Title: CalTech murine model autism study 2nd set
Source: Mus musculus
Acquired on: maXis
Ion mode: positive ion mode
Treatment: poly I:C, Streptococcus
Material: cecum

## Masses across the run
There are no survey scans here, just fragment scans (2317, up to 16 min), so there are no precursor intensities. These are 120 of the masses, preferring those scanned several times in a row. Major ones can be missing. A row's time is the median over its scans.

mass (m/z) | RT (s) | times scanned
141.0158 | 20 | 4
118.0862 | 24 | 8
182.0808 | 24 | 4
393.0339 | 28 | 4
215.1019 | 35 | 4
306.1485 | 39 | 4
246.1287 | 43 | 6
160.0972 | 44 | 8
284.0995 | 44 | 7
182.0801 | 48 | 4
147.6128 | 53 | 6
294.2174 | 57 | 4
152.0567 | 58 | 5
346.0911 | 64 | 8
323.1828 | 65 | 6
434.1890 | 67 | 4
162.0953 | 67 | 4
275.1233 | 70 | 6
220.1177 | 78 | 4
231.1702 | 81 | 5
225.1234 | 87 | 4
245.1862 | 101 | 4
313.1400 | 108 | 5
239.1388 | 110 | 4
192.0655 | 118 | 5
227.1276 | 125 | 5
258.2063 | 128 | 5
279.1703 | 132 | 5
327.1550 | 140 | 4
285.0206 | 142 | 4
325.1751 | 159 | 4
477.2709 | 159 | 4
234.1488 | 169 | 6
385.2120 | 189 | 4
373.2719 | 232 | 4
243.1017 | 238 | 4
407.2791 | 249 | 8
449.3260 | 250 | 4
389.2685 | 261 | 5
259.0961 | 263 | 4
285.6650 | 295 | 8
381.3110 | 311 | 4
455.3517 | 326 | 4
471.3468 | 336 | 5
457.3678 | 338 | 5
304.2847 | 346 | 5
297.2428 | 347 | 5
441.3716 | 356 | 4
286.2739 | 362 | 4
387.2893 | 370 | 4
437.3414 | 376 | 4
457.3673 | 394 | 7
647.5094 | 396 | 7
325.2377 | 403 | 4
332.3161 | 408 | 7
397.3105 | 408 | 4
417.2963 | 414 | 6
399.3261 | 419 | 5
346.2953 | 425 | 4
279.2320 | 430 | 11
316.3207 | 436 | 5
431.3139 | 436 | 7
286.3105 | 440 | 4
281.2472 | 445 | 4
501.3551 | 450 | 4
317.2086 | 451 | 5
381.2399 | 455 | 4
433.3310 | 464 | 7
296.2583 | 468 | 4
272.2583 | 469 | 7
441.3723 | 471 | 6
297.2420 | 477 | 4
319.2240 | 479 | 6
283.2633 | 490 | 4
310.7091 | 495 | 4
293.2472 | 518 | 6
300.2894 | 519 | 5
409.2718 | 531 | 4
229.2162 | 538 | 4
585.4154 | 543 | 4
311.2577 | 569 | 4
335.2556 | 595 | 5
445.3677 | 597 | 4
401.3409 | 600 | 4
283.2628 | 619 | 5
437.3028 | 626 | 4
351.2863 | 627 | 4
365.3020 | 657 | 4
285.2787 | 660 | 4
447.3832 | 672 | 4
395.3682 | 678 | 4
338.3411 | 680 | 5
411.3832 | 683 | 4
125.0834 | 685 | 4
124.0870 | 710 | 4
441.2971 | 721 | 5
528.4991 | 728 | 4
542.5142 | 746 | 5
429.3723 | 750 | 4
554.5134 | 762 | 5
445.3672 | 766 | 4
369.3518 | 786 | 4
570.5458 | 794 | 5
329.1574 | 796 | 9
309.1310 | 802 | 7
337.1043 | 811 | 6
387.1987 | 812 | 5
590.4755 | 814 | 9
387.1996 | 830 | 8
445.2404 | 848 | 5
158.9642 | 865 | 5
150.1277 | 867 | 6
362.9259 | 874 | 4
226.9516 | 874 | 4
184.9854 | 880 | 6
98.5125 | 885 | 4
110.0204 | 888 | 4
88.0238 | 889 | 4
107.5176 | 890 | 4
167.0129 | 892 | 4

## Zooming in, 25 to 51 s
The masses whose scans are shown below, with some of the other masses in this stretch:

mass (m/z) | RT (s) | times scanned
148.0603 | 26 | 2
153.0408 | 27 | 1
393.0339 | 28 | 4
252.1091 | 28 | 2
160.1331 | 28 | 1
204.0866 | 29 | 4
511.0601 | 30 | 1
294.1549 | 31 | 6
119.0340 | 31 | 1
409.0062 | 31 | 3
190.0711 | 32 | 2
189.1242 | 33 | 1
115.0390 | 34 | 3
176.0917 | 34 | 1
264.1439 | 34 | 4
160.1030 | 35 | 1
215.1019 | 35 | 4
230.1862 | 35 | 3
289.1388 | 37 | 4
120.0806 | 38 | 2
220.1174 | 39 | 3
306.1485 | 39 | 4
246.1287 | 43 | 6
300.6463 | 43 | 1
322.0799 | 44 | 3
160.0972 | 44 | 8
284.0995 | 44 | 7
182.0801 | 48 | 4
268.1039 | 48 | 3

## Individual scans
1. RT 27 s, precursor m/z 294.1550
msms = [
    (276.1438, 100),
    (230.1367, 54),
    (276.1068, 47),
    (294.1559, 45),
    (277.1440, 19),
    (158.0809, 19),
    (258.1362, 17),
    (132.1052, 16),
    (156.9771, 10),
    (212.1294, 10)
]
Ion C12H24NO7+, likely [M+H]+ of C12H23NO7; structure open.

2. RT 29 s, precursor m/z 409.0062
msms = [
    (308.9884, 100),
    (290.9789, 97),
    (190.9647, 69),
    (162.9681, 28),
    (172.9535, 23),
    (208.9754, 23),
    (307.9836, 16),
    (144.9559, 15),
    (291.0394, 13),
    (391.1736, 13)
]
Reads as inorganic or metal-containing ion.

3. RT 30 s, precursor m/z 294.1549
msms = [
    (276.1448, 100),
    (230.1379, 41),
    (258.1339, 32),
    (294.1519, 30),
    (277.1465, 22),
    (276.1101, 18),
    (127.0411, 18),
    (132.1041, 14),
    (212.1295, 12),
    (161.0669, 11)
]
Ion C12H24NO7+, likely [M+H]+ of C12H23NO7; structure open.
Assigned peaks: 127.0411: C9H5N+•; 212.1295: C11H18NO3+; 230.1379: C11H20NO4+; 258.1339: C12H20NO5+; 276.1448: C12H22NO6+; 294.1519: precursor

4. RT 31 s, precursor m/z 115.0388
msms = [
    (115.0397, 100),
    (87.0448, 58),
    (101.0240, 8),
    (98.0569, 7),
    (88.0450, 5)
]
Ion C5H7O3+, likely [M+H]+ of C5H6O3; structure open.
Assigned peaks: 87.0448: C4H7O2+; 101.0240: C4H5O3+; 115.0397: precursor

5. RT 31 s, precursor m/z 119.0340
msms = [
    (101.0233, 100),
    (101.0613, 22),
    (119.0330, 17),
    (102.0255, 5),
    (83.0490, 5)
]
Ion C4H7O4+, likely [M+H]+ of C4H6O4; structure open. A better scan would help confirm this.
Assigned peaks: 101.0233: C4H5O3+; 119.0330: precursor
Possible structures for C4H6O4 [M+H]+ (probability): Erythronolactone, O=C1OCC(O)C1O: 0.13; other: 0.87

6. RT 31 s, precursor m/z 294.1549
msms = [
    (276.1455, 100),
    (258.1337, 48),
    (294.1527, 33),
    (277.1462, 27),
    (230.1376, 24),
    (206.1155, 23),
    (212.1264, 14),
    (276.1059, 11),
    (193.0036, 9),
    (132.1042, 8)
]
Ion C12H24NO7+, likely [M+H]+ of C12H23NO7; structure open.
Assigned peaks: 212.1264: C11H18NO3+; 230.1376: C11H20NO4+; 258.1337: C12H20NO5+; 276.1455: C12H22NO6+; 294.1527: precursor

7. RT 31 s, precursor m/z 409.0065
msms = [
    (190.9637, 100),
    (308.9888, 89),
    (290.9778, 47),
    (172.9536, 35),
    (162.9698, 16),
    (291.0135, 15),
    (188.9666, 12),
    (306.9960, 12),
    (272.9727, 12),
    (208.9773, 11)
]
Reads as inorganic or metal-containing ion.

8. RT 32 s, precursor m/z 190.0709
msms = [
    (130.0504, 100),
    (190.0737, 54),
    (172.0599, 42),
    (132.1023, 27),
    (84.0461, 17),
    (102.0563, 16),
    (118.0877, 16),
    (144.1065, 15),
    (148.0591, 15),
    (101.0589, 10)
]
Neutral losses: H2O to 172.0599, C2H2O to 148.0591, C2H4O2 to 130.0504. Fragments with one fitting formula: 130.0504 C5H8NO3+. No confident formula. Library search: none.

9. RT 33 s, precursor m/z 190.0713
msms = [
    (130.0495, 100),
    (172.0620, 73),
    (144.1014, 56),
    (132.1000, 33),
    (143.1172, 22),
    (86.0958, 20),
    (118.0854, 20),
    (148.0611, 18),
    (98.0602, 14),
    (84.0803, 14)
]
Ion C7H12NO5+, likely [M+H]+ of C7H11NO5; structure open.

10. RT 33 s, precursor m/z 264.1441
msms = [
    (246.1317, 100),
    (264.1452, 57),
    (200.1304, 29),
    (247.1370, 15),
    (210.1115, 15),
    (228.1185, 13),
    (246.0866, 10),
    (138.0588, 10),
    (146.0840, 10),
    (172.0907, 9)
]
Best ion formula, uncertain: C11H22NO6+.
Assigned peaks: 210.1115: C11H16NO3+; 246.1317: C11H20NO5+; 264.1452: precursor

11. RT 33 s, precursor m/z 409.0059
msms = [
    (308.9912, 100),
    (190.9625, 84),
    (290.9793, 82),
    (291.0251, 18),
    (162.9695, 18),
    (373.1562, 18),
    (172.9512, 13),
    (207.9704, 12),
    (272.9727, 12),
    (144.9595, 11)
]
Reads as inorganic or metal-containing ion.

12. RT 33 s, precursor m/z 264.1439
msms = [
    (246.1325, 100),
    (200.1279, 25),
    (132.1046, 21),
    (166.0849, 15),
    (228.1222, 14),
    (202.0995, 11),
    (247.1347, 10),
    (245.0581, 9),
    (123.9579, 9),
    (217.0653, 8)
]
Best ion formula, uncertain: C11H22NO6+. A better scan would help confirm this.
Assigned peaks: 200.1279: C10H18NO3+; 228.1222: C11H18NO4+; 246.1325: C11H20NO5+

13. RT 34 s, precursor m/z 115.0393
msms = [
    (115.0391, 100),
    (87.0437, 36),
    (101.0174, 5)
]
Ion C5H7O3+, likely [M+H]+ of C5H6O3; structure open. A better scan would help confirm this.
Assigned peaks: 87.0437: C4H7O2+; 115.0391: precursor

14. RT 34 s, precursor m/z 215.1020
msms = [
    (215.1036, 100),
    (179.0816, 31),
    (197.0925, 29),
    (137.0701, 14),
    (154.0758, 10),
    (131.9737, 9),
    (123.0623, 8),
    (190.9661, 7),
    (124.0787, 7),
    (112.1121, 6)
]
Best ion formula, uncertain: C9H15N2O4+. A better scan would help confirm this.

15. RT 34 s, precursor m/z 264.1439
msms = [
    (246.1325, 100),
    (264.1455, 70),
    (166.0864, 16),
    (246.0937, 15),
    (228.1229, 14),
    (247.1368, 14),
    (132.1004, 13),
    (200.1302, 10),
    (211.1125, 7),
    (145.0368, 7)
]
Best ion formula, uncertain: C11H22NO6+. A better scan would help confirm this.
Assigned peaks: 166.0864: C9H12NO2+; 228.1229: C11H18NO4+; 246.1325: C11H20NO5+; 264.1455: precursor

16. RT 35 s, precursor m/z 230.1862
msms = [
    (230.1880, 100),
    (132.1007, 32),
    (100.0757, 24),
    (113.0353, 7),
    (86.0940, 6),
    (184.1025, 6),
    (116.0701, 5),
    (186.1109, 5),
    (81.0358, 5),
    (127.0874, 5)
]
Fragments with one fitting formula: 127.0874 C6H11N2O+, 116.0701 C5H10NO2+. Formula candidates: C11H24N3O2+, score 0.08. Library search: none.

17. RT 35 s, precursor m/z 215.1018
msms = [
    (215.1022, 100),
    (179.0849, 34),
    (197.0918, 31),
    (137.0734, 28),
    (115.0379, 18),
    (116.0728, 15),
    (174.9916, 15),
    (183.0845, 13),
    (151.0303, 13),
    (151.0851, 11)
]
Best ion formula, uncertain: C9H15N2O4+. A better scan would help confirm this.

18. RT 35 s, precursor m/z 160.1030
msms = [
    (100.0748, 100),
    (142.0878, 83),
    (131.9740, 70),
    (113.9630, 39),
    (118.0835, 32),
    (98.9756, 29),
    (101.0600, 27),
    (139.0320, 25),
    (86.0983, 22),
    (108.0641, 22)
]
No confident formula. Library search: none.

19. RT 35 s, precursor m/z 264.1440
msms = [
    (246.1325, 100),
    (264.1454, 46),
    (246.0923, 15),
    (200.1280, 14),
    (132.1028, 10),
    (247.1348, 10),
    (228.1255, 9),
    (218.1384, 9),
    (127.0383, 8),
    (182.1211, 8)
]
Best ion formula, uncertain: C11H22NO6+.
Assigned peaks: 127.0383: C6H7O3+; 132.1028: C6H14NO2+; 200.1280: C10H18NO3+; 218.1384: C10H20NO4+; 246.1325: C11H20NO5+; 264.1454: precursor

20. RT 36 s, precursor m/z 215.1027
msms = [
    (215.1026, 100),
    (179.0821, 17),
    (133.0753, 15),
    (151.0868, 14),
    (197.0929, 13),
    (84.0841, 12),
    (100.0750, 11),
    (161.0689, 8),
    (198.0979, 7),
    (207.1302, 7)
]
Best ion formula, uncertain: C9H15N2O4+.

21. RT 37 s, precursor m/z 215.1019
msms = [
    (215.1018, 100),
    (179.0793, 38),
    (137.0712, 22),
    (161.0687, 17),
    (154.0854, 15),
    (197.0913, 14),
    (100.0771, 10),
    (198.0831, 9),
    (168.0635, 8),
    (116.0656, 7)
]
Best ion formula, uncertain: C9H15N2O4+. A better scan would help confirm this.

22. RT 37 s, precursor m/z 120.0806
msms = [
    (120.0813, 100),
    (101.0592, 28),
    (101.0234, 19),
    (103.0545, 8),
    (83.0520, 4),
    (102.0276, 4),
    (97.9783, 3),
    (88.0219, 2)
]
Best ion formula, uncertain: C8H10N+. A better scan would help confirm this.

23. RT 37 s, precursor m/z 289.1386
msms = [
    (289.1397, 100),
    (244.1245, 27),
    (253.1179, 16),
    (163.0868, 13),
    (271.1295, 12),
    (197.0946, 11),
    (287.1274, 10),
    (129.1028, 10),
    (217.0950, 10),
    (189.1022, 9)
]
Neutral losses: 2 H2O to 253.1179. Fragments with one fitting formula: 129.1028 C6H13N2O+. No confident formula. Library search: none.

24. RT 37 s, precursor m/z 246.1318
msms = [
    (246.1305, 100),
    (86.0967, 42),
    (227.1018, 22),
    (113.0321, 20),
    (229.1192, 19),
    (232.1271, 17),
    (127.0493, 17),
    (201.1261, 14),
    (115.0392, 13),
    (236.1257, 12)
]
Fragments with one fitting formula: 86.0967 C5H12N+. No confident formula. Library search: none.

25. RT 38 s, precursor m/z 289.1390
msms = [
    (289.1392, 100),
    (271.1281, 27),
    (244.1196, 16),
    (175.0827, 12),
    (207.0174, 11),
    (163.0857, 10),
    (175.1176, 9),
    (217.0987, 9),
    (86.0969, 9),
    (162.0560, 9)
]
Best ion formula, uncertain: C12H21N2O6+. A better scan would help confirm this.

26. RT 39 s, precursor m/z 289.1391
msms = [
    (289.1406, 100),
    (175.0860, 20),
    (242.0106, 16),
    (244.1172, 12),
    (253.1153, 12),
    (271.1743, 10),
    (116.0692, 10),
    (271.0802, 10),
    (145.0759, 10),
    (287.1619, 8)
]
Best ion formula, uncertain: C12H21N2O6+. A better scan would help confirm this.

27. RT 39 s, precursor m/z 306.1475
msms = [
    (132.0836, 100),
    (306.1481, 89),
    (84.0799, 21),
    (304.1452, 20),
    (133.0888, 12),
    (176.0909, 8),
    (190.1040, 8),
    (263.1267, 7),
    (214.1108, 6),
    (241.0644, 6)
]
Fragments with one fitting formula: 84.0799 C5H10N+. No confident formula. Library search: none.

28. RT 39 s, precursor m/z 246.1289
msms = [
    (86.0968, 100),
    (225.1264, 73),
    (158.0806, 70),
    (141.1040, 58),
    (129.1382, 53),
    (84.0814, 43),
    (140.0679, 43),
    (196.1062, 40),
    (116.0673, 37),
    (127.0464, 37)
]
Fragments with one fitting formula: 86.0968 C5H12N+, 84.0814 C5H10N+. No confident formula. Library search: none.

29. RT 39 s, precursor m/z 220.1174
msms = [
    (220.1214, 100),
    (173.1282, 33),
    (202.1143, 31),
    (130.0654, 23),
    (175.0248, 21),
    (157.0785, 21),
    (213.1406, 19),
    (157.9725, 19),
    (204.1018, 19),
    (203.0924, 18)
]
Fragments with one fitting formula: 130.0654 C9H8N+. No confident formula. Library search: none.

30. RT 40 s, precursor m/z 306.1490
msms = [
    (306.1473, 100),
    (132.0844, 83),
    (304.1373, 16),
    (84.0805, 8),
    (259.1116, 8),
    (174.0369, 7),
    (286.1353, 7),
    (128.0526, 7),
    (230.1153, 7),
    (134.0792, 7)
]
Fragments with one fitting formula: 84.0805 C5H10N+. Formula candidates: C12H24N3O4S+, score 0.16. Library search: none.

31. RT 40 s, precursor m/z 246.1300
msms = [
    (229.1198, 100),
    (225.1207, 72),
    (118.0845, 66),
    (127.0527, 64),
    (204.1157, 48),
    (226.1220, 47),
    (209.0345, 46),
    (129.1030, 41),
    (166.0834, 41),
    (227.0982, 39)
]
No confident formula. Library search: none.

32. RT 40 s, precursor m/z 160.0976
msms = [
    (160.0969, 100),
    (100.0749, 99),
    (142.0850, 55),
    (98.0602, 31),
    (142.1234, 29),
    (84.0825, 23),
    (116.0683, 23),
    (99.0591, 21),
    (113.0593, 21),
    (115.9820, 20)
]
The ion is C7H14NO3+.
Assigned peaks: 98.0602: C5H8NO+; 100.0749: C5H10NO+; 113.0593: C6H9O2+; 142.0850: C7H12NO2+; 160.0969: precursor
Possible structures for C7H13NO3 [M+H]+ (probability): COC(=O)C1CC(O)CCN1: 0.10; C2:0 N-Acyl 5-aminovaleric acid, CC(=O)NCCCCC(=O)O: 0.07; methyl 5-hydroxypiperidine-2-carboxylate, COC(=O)C1CCC(O)CN1: 0.03; other: 0.80

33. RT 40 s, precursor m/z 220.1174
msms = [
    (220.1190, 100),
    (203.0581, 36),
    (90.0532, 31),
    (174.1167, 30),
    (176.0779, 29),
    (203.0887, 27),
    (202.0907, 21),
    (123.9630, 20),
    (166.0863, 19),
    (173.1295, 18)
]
Best ion formula, uncertain: C9H18NO5+. A better scan would help confirm this. Much of the strong signal is not assigned to this ion.

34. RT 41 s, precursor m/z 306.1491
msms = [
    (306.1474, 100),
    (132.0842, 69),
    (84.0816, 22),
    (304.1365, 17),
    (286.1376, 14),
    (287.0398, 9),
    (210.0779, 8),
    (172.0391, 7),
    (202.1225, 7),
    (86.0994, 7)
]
Fragments with one fitting formula: 84.0816 C5H10N+. No confident formula. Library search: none.

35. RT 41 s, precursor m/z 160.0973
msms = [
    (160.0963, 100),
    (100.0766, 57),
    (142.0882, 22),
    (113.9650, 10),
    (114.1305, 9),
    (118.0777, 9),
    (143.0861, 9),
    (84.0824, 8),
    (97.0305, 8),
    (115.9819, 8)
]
Ion C7H14NO3+, likely [M+H]+ of C7H13NO3; structure open.

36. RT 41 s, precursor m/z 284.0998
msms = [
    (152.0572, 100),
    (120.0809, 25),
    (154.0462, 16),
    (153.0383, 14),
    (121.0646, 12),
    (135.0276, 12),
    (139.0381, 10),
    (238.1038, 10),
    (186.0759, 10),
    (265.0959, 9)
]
[M+H]+ of C10H13N5O5; probably Guanosine, Nc1nc2c(ncn2C2OC(CO)C(O)C2O)c(=O)[nH]1 or a near isomer.
Assigned peaks: 120.0809: C8H10N+; 139.0381: C7H7O3+; 152.0572: C5H6N5O+; 186.0759: C8H12NO4+
Possible structures for C10H13N5O5 [M+H]+ (probability): Guanosine, Nc1nc2c(ncn2C2OC(CO)C(O)C2O)c(=O)[nH]1: 0.20; Crotonoside, Nc1nc(O)nc2c1ncn2C1OC(CO)C(O)C1O: 0.06; O=c1[nH]c(NC2OCC(O)C(O)C2O)nc2nc[nH]c12: 0.06; Nc1[nH]c(=O)nc2c1ncn2C1(O)C(O)COC1CO: 0.03; other: 0.65

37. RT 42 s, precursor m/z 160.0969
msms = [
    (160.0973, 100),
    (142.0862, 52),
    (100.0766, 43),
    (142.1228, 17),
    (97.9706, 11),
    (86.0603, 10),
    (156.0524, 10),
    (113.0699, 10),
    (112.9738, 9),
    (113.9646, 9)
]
Ion C7H14NO3+, likely [M+H]+ of C7H13NO3; structure open.
Assigned peaks: 86.0603: C4H8NO+; 100.0766: C5H10NO+; 142.0862: C7H12NO2+; 160.0973: precursor

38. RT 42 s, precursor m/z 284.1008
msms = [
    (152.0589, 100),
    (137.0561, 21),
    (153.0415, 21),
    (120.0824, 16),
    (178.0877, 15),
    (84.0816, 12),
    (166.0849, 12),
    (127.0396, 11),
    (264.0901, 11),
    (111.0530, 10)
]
Best ion formula, uncertain: C10H14N5O5+. A better scan would help confirm this.
Assigned peaks: 84.0816: C5H10N+; 127.0396: C6H7O3+; 137.0561: C3H9N2O4+; 152.0589: C7H8N2O2+•; 153.0415: C5H5N4O2+

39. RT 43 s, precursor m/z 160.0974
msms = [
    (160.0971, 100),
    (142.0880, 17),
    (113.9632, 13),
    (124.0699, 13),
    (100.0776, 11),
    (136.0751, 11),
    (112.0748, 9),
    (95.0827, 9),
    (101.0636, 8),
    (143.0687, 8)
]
The ion is C7H14NO3+.

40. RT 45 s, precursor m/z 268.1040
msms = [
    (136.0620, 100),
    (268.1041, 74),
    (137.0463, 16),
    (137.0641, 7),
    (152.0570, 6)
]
Adenosine, Nc1ncnc2c1ncn2C1OC(CO)C(O)C1O; C10H13N5O4, [M+H]+. No standard was run.
Assigned peaks: 136.0620: C5H6N5+ protonated adenine; 137.0463: C5H5N4O+; 152.0570: C5H6N5O+; 268.1041: precursor
Possible structures for C10H13N5O4 [M+H]+ (probability): Adenosine, Nc1ncnc2c1ncn2C1OC(CO)C(O)C1O: 0.92; other: 0.08

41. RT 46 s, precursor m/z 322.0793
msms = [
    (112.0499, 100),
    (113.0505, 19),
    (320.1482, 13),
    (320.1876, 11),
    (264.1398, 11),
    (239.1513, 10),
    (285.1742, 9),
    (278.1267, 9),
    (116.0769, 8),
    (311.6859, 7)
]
Fragments with one fitting formula: 112.0499 C4H6N3O+. Formula candidates: C10H17N3O7P+, score 0.15. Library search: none.

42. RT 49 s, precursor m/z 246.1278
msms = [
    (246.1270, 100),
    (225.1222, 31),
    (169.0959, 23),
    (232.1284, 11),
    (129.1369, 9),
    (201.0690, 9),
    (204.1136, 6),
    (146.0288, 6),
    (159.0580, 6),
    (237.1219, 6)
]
Neutral losses: C2H7N to 201.0690. No confident formula. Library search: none.

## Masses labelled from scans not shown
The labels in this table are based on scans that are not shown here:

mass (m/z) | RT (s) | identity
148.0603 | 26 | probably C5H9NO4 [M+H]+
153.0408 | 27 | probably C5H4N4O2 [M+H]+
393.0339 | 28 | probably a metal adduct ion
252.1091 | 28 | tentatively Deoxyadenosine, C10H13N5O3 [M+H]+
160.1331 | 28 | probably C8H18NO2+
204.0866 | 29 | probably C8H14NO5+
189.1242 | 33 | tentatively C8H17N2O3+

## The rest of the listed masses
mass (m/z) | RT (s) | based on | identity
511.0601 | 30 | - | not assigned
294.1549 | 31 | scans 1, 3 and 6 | probably C12H23NO7 [M+H]+
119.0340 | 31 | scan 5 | probably C4H6O4 [M+H]+
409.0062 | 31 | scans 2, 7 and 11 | probably an inorganic or metal-containing ion
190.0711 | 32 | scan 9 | probably C7H11NO5 [M+H]+
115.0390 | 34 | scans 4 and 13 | probably C5H6O3 [M+H]+
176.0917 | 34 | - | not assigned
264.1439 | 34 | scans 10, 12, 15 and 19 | tentatively C11H22NO6+
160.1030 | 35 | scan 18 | not assigned
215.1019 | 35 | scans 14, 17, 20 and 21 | tentatively C9H15N2O4+
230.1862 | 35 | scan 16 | not assigned
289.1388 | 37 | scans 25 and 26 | tentatively C12H21N2O6+
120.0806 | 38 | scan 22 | tentatively C8H10N+
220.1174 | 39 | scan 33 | tentatively C9H18NO5+ (the spectrum may be mixed)
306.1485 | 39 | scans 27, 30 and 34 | not assigned
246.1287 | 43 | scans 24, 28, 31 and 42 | not assigned
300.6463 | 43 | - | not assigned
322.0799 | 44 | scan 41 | not assigned
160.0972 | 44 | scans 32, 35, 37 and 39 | probably C7H13NO3 [M+H]+
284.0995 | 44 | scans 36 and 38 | likely Guanosine or an isomer, C10H13N5O5 [M+H]+
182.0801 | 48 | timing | probably [M+Na]+ of the molecule that gives 160.0972 (C7H13NO3)
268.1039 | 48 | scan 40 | Adenosine, C10H13N5O4 [M+H]+

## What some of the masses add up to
- At 44 s, 2 masses probably come from one molecule, C7H13NO3: 160.0972 [M+H]+ and 182.0801 [M+Na]+.